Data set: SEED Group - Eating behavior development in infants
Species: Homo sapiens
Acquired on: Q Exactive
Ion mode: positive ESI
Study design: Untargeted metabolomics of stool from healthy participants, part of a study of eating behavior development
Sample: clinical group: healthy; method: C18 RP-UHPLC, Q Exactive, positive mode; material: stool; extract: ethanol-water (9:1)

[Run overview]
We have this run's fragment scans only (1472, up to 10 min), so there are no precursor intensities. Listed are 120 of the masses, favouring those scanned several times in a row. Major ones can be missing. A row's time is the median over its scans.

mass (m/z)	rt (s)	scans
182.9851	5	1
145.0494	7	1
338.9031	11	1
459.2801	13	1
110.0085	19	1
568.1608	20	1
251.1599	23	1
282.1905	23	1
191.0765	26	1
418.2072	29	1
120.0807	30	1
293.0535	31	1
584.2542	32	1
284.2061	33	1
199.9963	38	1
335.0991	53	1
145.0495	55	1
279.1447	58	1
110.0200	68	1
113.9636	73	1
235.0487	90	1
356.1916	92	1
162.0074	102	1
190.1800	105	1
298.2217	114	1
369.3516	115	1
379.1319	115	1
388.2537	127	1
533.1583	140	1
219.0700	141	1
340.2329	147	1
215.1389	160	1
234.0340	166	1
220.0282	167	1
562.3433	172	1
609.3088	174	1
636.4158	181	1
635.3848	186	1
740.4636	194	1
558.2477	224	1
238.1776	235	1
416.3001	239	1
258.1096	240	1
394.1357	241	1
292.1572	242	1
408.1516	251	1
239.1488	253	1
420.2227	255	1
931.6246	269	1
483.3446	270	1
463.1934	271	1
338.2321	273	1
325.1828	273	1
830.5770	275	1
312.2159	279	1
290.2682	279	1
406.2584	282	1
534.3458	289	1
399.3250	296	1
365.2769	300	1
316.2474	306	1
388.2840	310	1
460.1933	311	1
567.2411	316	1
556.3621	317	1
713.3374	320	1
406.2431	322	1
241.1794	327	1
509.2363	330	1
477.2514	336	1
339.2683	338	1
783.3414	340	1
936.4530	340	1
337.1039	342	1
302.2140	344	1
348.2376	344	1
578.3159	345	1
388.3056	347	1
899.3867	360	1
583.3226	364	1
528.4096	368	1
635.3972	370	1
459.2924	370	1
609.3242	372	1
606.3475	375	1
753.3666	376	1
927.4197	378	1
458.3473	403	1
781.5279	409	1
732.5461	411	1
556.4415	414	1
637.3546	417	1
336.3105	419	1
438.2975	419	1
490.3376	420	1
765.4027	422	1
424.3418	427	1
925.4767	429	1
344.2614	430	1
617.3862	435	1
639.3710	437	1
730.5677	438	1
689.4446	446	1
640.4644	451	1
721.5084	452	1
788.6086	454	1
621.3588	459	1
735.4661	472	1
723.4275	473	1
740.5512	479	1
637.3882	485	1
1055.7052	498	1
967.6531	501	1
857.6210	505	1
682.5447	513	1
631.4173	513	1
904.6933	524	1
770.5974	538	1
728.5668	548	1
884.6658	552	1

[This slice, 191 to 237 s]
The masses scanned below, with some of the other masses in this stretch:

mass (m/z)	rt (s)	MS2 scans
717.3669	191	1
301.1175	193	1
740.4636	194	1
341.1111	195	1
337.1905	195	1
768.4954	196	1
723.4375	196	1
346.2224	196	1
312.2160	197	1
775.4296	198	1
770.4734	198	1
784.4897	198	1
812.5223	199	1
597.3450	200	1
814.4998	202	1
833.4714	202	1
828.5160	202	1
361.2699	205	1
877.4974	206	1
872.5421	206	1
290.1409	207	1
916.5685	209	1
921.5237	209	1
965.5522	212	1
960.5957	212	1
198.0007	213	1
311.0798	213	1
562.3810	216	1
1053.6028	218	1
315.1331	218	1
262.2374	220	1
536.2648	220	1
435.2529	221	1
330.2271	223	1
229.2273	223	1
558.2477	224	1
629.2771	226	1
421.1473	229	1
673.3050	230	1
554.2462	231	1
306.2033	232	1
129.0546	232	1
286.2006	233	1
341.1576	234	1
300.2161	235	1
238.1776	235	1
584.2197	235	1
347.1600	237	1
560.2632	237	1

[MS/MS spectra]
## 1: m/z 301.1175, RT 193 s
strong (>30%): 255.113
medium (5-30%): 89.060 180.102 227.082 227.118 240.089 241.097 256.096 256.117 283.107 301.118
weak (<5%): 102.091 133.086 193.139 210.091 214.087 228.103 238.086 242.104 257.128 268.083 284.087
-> Likely formula C16H16N2O4 ([M+H]+, ion C16H17N2O4+).
Annotated peaks:
301.118 precursor
283.107 C16H15N2O3+ loss of H2O
256.096 C15H14NO3+ loss of CH3NO
255.113 C15H15N2O2+ loss of CH2O2
241.097 C14H13N2O2+ loss of C2H4O2
228.103 C14H14NO2+ loss of C2H3NO2
227.118 C14H15N2O+ loss of C2H2O3
227.082 C13H11N2O2+ loss of C3H6O2
210.091 C14H12NO+ loss of C2H5NO3
180.102 C10H14NO2+

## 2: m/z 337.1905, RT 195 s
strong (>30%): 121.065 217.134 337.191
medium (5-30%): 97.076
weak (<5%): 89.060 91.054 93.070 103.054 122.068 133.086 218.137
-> Composition C21H25N2O2+; not identified further.
Annotated peaks:
337.191 precursor
217.134 C13H17N2O+
121.065 C8H9O+
97.076 C5H9N2+
93.070 C7H9+

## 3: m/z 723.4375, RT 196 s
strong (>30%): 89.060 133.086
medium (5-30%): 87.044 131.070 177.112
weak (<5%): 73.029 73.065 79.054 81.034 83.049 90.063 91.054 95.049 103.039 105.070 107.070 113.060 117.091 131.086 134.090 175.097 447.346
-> Best structure, with high confidence: HO-PEG16-OH, OCCOCCOCCOCCOCCOCCOCCOCCOCCOCCOCCOCCOCCOCCOCCOCCO (C32H66O17, [M+H]+). Class: Organooxygen compounds.
Annotated peaks:
177.112 C8H17O4+
131.070 C6H11O3+
89.060 C4H9O2+
87.044 C4H7O2+
Chance of each structure for C32H66O17 [M+H]+:
HO-PEG16-OH, OCCOCCOCCOCCOCCOCCOCCOCCOCCOCCOCCOCCOCCOCCOCCOCCO, p=0.94
none of these, p=0.06

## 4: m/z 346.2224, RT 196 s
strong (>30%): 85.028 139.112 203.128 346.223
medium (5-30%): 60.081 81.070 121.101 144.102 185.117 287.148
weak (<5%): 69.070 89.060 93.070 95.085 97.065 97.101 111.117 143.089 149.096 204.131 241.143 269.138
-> CAR 10:1;O2, C17H31NO6, [M+H]+; acylcarnitine by its class-specific fragments.
Annotated peaks:
346.223 precursor
287.148 C14H23O6+ loss of C3H9N
269.138 C14H21O5+
241.143 C13H21O4+
203.128 C10H19O4+
185.117 C10H17O3+
144.102 C7H14NO2+
139.112 C9H15O+
121.101 C9H13+
85.028 C4H5O2+
81.070 C6H9+
60.081 C3H10N+

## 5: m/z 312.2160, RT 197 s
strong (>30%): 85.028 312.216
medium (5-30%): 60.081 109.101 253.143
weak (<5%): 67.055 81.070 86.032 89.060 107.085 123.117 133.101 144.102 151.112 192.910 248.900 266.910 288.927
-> CAR 10:2, C17H29NO4, [M+H]+; acylcarnitine by its class-specific fragments.
Annotated peaks:
312.216 precursor
253.143 C14H21O4+ loss of C3H9N
109.101 C8H13+
85.028 C4H5O2+
60.081 C3H10N+

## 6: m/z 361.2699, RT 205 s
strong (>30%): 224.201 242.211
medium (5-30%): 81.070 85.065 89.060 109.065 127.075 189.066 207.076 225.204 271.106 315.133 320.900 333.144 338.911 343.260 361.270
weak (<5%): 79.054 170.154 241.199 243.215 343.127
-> Ranked ion formulas (unconfirmed): C18H37N2O5+, score 0.75. If right, neutral C18H36N2O5, [M+H]+. Assuming C18H37N2O5+: assigned ions: 343.260 C18H35N2O4+, 242.211 C14H28NO2+, 224.201 C14H26NO+, 170.154 C10H20NO+, 127.075 C7H11O2+, 109.065 C7H9O+, 85.065 C5H9O+, 81.070 C6H9+, 79.054 C6H7+. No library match.

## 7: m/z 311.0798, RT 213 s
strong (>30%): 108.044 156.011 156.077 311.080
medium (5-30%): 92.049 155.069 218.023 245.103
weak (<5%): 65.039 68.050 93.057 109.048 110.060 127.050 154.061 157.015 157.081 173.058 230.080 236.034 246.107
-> C12H14N4O4S, seen as [M+H]+. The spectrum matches Sulfadimethoxine, COc1cc(NS(=O)(=O)c2ccc(N)cc2)nc(OC)n1 (MSI level 2). The isomer Sulfadoxine (COc1ncnc(NS(=O)(=O)c2ccc(N)cc2)c1OC) fits about as well. Compound class: Benzenoids / Benzene and substituted derivatives.
Annotated peaks:
311.080 precursor
245.103 C12H13N4O2+ loss of H2O2S
218.023 C6H8N3O4S+ loss of C6H7N
156.077 C6H10N3O2+
156.011 C6H6NO2S+
154.061 C6H8N3O2+
127.050 C5H7N2O2+
110.060 C6H8NO+
108.044 C6H6NO+
92.049 C6H6N+
65.039 C5H5+

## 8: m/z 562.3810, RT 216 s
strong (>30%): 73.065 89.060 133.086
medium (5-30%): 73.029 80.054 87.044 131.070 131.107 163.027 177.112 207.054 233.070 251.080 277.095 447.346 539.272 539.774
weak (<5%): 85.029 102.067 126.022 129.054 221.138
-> Tentative composition C25H56NO12+.
Annotated peaks:
221.138 C10H21O5+
177.112 C8H17O4+
131.107 C7H15O2+
131.070 C6H11O3+
129.054 C6H9O3+
89.060 C4H9O2+
87.044 C4H7O2+
85.029 C4H5O2+
73.065 C4H9O+
73.029 C3H5O2+

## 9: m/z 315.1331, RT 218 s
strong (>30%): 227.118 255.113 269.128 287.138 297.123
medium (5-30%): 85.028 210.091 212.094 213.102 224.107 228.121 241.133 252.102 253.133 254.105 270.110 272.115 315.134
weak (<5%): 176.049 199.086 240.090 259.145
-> Likely formula C17H18N2O4 ([M+H]+, ion C17H19N2O4+).
Annotated peaks:
315.134 precursor
297.123 C17H17N2O3+ loss of H2O
287.138 C16H19N2O3+ loss of CO
272.115 C15H16N2O3+•
269.128 C16H17N2O2+ loss of CH2O2
259.145 C15H19N2O2+ loss of C2O2
255.113 C15H15N2O2+ loss of C2H4O2
253.133 C16H17N2O+ loss of CH2O3
252.102 C16H14NO2+ loss of CH5NO2
241.133 C15H17N2O+ loss of C2H2O3
227.118 C14H15N2O+ loss of C3H4O3
224.107 C15H14NO+ loss of C2H5NO3
213.102 C13H13N2O+
210.091 C14H12NO+
199.086 C12H11N2O+
85.028 C4H5O2+
Chance of each structure for C17H18N2O4 [M+H]+:
C=CC1=C(C)C(=O)NC1=Cc1[nH]c(C=O)c(CCC(=O)O)c1C, p=0.18
C=CC1=C(C)C(=Cc2[nH]c(C=O)c(CCC(=O)O)c2C)NC1=O, p=0.09
none of these, p=0.73

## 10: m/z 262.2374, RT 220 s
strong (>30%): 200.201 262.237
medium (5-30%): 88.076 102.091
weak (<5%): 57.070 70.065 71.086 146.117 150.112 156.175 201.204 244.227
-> Likely 2-[2-(2-hydroxyethoxy)ethyl-octylamino]ethanol, CCCCCCCCN(CCO)CCOCCO (C14H31NO3, [M+H]+). Class: Organonitrogen compounds.
Annotated peaks:
262.237 precursor
244.227 C14H30NO2+ loss of H2O
200.201 C12H26NO+ loss of C2H6O2
102.091 C5H12NO+
88.076 C4H10NO+
70.065 C4H8N+
Chance of each structure for C14H31NO3 [M+H]+:
2-[2-(2-hydroxyethoxy)ethyl-octylamino]ethanol, CCCCCCCCN(CCO)CCOCCO, p=0.70
none of these, p=0.30

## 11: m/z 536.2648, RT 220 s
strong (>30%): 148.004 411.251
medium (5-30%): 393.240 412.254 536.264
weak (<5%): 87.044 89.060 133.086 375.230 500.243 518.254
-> [M+Na]+ of C26H43NO7S; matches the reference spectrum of CC(CCC(=O)NCCS(=O)(=O)O)C1CCC2C3C(O)CC4CC(=O)CCC4(C)C3CC(O)C12C.
Annotated peaks:
536.264 precursor
411.251 C24H36NaO4+

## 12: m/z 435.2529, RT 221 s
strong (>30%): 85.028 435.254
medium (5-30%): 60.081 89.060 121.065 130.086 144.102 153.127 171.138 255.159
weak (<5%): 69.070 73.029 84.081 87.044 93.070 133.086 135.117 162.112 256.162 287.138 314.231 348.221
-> Small ions: 171.138 C10H19O2+, 153.127 C10H17O+, 144.102 C7H14NO2+, 130.086 C6H12NO2+, 121.065 C8H9O+, 89.060 C4H9O2+, 85.028 C4H5O2+, 60.081 C3H10N+. Often a marker: 85.028 (the acylcarnitine marker); isomers are possible. Formula: undetermined. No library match.

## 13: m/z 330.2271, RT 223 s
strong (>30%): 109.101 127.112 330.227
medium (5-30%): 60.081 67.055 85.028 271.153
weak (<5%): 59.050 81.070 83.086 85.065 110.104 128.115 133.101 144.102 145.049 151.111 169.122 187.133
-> Likely formula C17H31NO5 ([M+H]+, ion C17H32NO5+).
Annotated peaks:
330.227 precursor
271.153 C14H23O5+ loss of C3H9N
144.102 C7H14NO2+
127.112 C8H15O+
109.101 C8H13+
85.028 C4H5O2+
67.055 C5H7+
60.081 C3H10N+

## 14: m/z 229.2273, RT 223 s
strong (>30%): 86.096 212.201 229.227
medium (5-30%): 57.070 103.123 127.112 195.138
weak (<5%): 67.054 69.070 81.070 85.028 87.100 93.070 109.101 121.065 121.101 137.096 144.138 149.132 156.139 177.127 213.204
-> C13H28N2O, [M+H]+, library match (level 2). SMILES CCCCCCCC(=O)NCCCCCN.
Annotated peaks:
229.227 precursor
212.201 C13H26NO+ loss of NH3
156.139 C9H18NO+ loss of C4H11N
144.138 C8H18NO+ loss of C5H11N
127.112 C8H15O+
109.101 C8H13+
103.123 C5H15N2+
86.096 C5H12N+
69.070 C5H9+
67.054 C5H7+
57.070 C4H9+

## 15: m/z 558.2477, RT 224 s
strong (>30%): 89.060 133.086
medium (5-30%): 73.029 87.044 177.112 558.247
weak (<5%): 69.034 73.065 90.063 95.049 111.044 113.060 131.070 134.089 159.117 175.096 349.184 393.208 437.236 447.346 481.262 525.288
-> Appears at about the same time as scan 11, and together they fit one molecule, C26H43NO7S, as [M+Na]+ there and [M+2Na-H]+ here. From this scan alone: Ranked ion formulas (unconfirmed): C33H36NO7+, score 0.62. If right, neutral C33H35NO7, [M+H]+. Assuming C33H36NO7+: assigned product ions: 131.070 C6H11O3+, 87.044 C4H7O2+, 73.029 C3H5O2+. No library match.

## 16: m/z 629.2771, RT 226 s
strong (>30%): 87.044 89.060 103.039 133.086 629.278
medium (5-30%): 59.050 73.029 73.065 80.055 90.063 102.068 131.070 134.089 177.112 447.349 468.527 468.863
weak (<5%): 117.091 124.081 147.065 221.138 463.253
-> Small ions: 131.070 C6H11O3+, 103.039 C4H7O3+, 89.060 C4H9O2+, 87.044 C4H7O2+, 73.065 C4H9O+, 73.029 C3H5O2+, 59.050 C3H7O+. Often a marker: 89.060 (polyethylene glycol unit); isomers are possible. Ranked ion formulas (unconfirmed): C30H45O14+, score 0.20. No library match.

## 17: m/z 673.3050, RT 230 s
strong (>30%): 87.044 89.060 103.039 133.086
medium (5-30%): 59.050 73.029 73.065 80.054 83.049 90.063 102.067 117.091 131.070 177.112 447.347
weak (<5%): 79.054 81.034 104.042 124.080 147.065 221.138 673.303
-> Ranked ion formulas (unconfirmed): C32H49O15+, score 0.76. If right, neutral C32H48O15, [M+H]+. Assuming C32H49O15+: fragment formulas: 221.138 C10H21O5+, 177.112 C8H17O4+, 147.065 C6H11O4+, 131.070 C6H11O3+, 117.091 C6H13O2+, 103.039 C4H7O3+, 89.060 C4H9O2+, 87.044 C4H7O2+, 83.049 C5H7O+, 81.034 C5H5O+, 79.054 C6H7+, 73.065 C4H9O+, 73.029 C3H5O2+, 59.050 C3H7O+. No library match.

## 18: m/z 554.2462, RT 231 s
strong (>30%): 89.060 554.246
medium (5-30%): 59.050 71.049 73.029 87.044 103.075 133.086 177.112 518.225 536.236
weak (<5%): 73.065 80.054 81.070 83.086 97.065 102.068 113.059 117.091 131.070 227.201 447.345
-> Losses from the precursor: H2O to 536.236, 2 H2O to 518.225. Small ions: 131.070 C6H11O3+, 103.075 C5H11O2+, 89.060 C4H9O2+, 87.044 C4H7O2+, 81.070 C6H9+, 73.065 C4H9O+, 73.029 C3H5O2+, 71.049 C4H7O+, 59.050 C3H7O+. Often a marker: 89.060 (polyethylene glycol unit); isomers are possible. Ranked ion formulas (unconfirmed): C27H37N3NaO8+, score 0.11. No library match.

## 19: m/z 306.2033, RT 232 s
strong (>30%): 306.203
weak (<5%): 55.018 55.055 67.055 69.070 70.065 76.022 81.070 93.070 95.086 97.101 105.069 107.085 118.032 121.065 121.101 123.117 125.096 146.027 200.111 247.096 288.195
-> Small ions: 125.096 C8H13O+, 123.117 C9H15+, 121.101 C9H13+, 107.085 C8H11+, 105.069 C8H9+, 97.101 C7H13+, 95.086 C7H11+, 93.070 C7H9+, 81.070 C6H9+, 70.065 C4H8N+, 69.070 C5H9+, 67.055 C5H7+, 55.055 C4H7+, 55.018 C3H3O+. Often a marker: 70.065 (proline immonium); isomers are possible. Formula: undetermined. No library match.

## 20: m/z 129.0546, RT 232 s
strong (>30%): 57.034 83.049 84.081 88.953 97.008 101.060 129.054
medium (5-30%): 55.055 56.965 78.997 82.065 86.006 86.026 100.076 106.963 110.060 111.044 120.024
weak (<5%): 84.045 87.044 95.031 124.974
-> Losses from the precursor: H2O to 111.044, CO to 101.060, CH2O2 to 83.049, C2H2O3 to 55.055. Small ions: 111.044 C6H7O2+, 101.060 C5H9O2+, 83.049 C5H7O+, 57.034 C3H5O+, 55.055 C4H7+. Formula: undetermined. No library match.

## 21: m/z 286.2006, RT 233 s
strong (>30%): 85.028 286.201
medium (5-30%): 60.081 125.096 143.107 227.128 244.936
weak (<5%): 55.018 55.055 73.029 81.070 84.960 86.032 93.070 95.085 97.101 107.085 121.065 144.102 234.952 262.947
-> Composition C15H28NO4+; not identified further. Class: Fatty Acyls.
Annotated peaks:
286.201 precursor
227.128 C12H19O4+ loss of C3H9N
143.107 C8H15O2+
125.096 C8H13O+
85.028 C4H5O2+
60.081 C3H10N+

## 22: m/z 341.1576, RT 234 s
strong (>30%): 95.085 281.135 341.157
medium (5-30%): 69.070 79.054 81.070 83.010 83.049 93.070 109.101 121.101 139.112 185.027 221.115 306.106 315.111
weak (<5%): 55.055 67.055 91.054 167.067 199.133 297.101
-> Likely formula C15H26O7 ([M+Na]+, ion C15H26NaO7+).
Annotated peaks:
341.157 precursor
281.135 C13H22NaO5+ loss of C2H4O2
221.115 C11H18NaO3+
199.133 C11H19O3+
167.067 C7H12NaO3+
139.112 C9H15O+
121.101 C9H13+
109.101 C8H13+
95.085 C7H11+
93.070 C7H9+
91.054 C7H7+
83.049 C5H7O+
83.010 C2H4NaO2+
81.070 C6H9+
79.054 C6H7+
69.070 C5H9+
67.055 C5H7+
55.055 C4H7+

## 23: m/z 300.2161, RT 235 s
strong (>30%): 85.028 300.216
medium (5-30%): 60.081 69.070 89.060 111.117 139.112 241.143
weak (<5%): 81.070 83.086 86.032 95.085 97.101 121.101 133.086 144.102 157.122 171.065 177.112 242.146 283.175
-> Fragments are those of a acylcarnitine. Mass fits CAR 9:1, C16H29NO4, as [M+H]+.
Annotated peaks:
300.216 precursor
241.143 C13H21O4+ loss of C3H9N
139.112 C9H15O+
111.117 C8H15+
85.028 C4H5O2+
69.070 C5H9+
60.081 C3H10N+

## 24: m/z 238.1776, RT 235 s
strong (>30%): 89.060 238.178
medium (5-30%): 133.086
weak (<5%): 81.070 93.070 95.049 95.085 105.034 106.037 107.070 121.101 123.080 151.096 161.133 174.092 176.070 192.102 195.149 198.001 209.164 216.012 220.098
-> Tentative composition C12H25NNaO2+. Another ion of the same compound would help confirm this.
Annotated peaks:
238.178 precursor
95.049 C6H7O+

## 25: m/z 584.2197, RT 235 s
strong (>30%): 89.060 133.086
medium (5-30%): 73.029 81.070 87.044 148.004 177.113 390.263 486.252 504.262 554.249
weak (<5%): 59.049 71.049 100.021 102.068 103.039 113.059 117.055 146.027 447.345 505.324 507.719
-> Small ions: 89.060 C4H9O2+, 87.044 C4H7O2+, 81.070 C6H9+, 73.029 C3H5O2+. Often a marker: 89.060 (polyethylene glycol unit); isomers are possible. Formula: undetermined. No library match.

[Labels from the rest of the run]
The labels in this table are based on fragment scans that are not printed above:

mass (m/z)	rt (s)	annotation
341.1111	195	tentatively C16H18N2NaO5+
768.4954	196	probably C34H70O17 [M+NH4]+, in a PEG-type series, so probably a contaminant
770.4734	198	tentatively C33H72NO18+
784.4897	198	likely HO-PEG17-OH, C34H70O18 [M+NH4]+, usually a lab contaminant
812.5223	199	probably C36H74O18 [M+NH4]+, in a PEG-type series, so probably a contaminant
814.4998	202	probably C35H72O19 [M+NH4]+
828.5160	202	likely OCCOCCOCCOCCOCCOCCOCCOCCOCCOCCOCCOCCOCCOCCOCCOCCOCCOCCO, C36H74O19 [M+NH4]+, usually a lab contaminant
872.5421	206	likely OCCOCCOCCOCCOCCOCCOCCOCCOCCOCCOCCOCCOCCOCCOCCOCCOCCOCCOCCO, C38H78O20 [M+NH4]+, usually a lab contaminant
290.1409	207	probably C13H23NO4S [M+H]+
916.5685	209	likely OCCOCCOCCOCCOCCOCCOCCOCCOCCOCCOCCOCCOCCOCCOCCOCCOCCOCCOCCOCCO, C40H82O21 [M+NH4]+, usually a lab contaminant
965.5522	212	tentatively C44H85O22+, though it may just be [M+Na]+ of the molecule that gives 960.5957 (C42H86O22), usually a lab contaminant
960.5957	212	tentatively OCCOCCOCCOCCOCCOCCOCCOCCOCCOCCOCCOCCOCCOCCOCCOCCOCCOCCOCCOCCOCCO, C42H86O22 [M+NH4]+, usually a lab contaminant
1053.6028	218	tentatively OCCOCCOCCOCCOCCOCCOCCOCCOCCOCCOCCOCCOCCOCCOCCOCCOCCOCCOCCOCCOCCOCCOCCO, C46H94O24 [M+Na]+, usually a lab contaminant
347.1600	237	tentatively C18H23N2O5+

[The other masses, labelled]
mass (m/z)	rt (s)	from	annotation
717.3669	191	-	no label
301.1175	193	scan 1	probably C16H16N2O4 [M+H]+
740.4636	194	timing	probably [M+NH4]+ of the molecule that gives 723.4375 (HO-PEG16-OH), usually a lab contaminant
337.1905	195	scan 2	C21H25N2O2+
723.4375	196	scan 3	HO-PEG16-OH, C32H66O17 [M+H]+, usually a lab contaminant
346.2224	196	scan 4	CAR 10:1;O2, C17H31NO6 [M+H]+
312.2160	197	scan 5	CAR 10:2, C17H29NO4 [M+H]+
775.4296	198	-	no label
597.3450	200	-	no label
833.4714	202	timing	probably [M+Na]+ of the molecule that gives 828.5160 (C36H74O19), usually a lab contaminant
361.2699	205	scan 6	no label
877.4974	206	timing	probably [M+Na]+ of the molecule that gives 872.5421 (C38H78O20), usually a lab contaminant
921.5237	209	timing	probably [M+Na]+ of the molecule that gives 916.5685 (C40H82O21), usually a lab contaminant
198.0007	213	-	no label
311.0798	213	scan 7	putatively Sulfadimethoxine or an isomer, C12H14N4O4S [M+H]+, often an added standard
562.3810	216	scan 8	tentatively C25H56NO12+
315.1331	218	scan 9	probably C17H18N2O4 [M+H]+
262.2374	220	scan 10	likely 2-[2-(2-hydroxyethoxy)ethyl-octylamino]ethanol, C14H31NO3 [M+H]+, usually a lab contaminant
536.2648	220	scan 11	putatively CC(CCC(=O)NCCS(=O)(=O)O)C1CCC2C3C(O)CC4CC(=O)CCC4(C)C3CC(O)C12C, C26H43NO7S [M+Na]+
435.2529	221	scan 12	no label
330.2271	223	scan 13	probably C17H31NO5 [M+H]+
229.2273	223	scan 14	putatively CCCCCCCC(=O)NCCCCCN, C13H28N2O [M+H]+
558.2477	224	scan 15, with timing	probably [M+2Na-H]+ of the molecule that gives 536.2648 (C26H43NO7S)
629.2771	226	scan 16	no label
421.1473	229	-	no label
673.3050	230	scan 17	no label
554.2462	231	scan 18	no label
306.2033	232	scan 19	no label
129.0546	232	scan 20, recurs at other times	no label (perhaps background, or a peak's tail)
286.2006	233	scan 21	C15H28NO4+
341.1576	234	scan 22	probably C15H26O7 [M+Na]+
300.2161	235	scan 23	CAR 9:1, C16H29NO4 [M+H]+
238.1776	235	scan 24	tentatively C12H25NNaO2+
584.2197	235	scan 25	no label
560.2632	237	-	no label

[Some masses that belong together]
- At 196 s, 2 masses probably come from one molecule, HO-PEG16-OH (C32H66O17), usually a lab contaminant: 723.4375 [M+H]+ and 740.4636 [M+NH4]+.
- At 202 s, 2 masses probably come from one molecule, likely OCCOCCOCCOCCOCCOCCOCCOCCOCCOCCOCCOCCOCCOCCOCCOCCOCCOCCO (C36H74O19), usually a lab contaminant: 828.5160 [M+NH4]+ and 833.4714 [M+Na]+.
- At 206 s, 2 masses probably come from one molecule, likely OCCOCCOCCOCCOCCOCCOCCOCCOCCOCCOCCOCCOCCOCCOCCOCCOCCOCCOCCO (C38H78O20), usually a lab contaminant: 872.5421 [M+NH4]+ and 877.4974 [M+Na]+.
- At 209 s, 2 masses probably come from one molecule, likely OCCOCCOCCOCCOCCOCCOCCOCCOCCOCCOCCOCCOCCOCCOCCOCCOCCOCCOCCOCCO (C40H82O21), usually a lab contaminant: 916.5685 [M+NH4]+ and 921.5237 [M+Na]+.
- At 220 s, 2 masses probably come from one molecule, putatively CC(CCC(=O)NCCS(=O)(=O)O)C1CCC2C3C(O)CC4CC(=O)CCC4(C)C3CC(O)C12C (C26H43NO7S): 536.2648 [M+Na]+ and 558.2477 [M+2Na-H]+.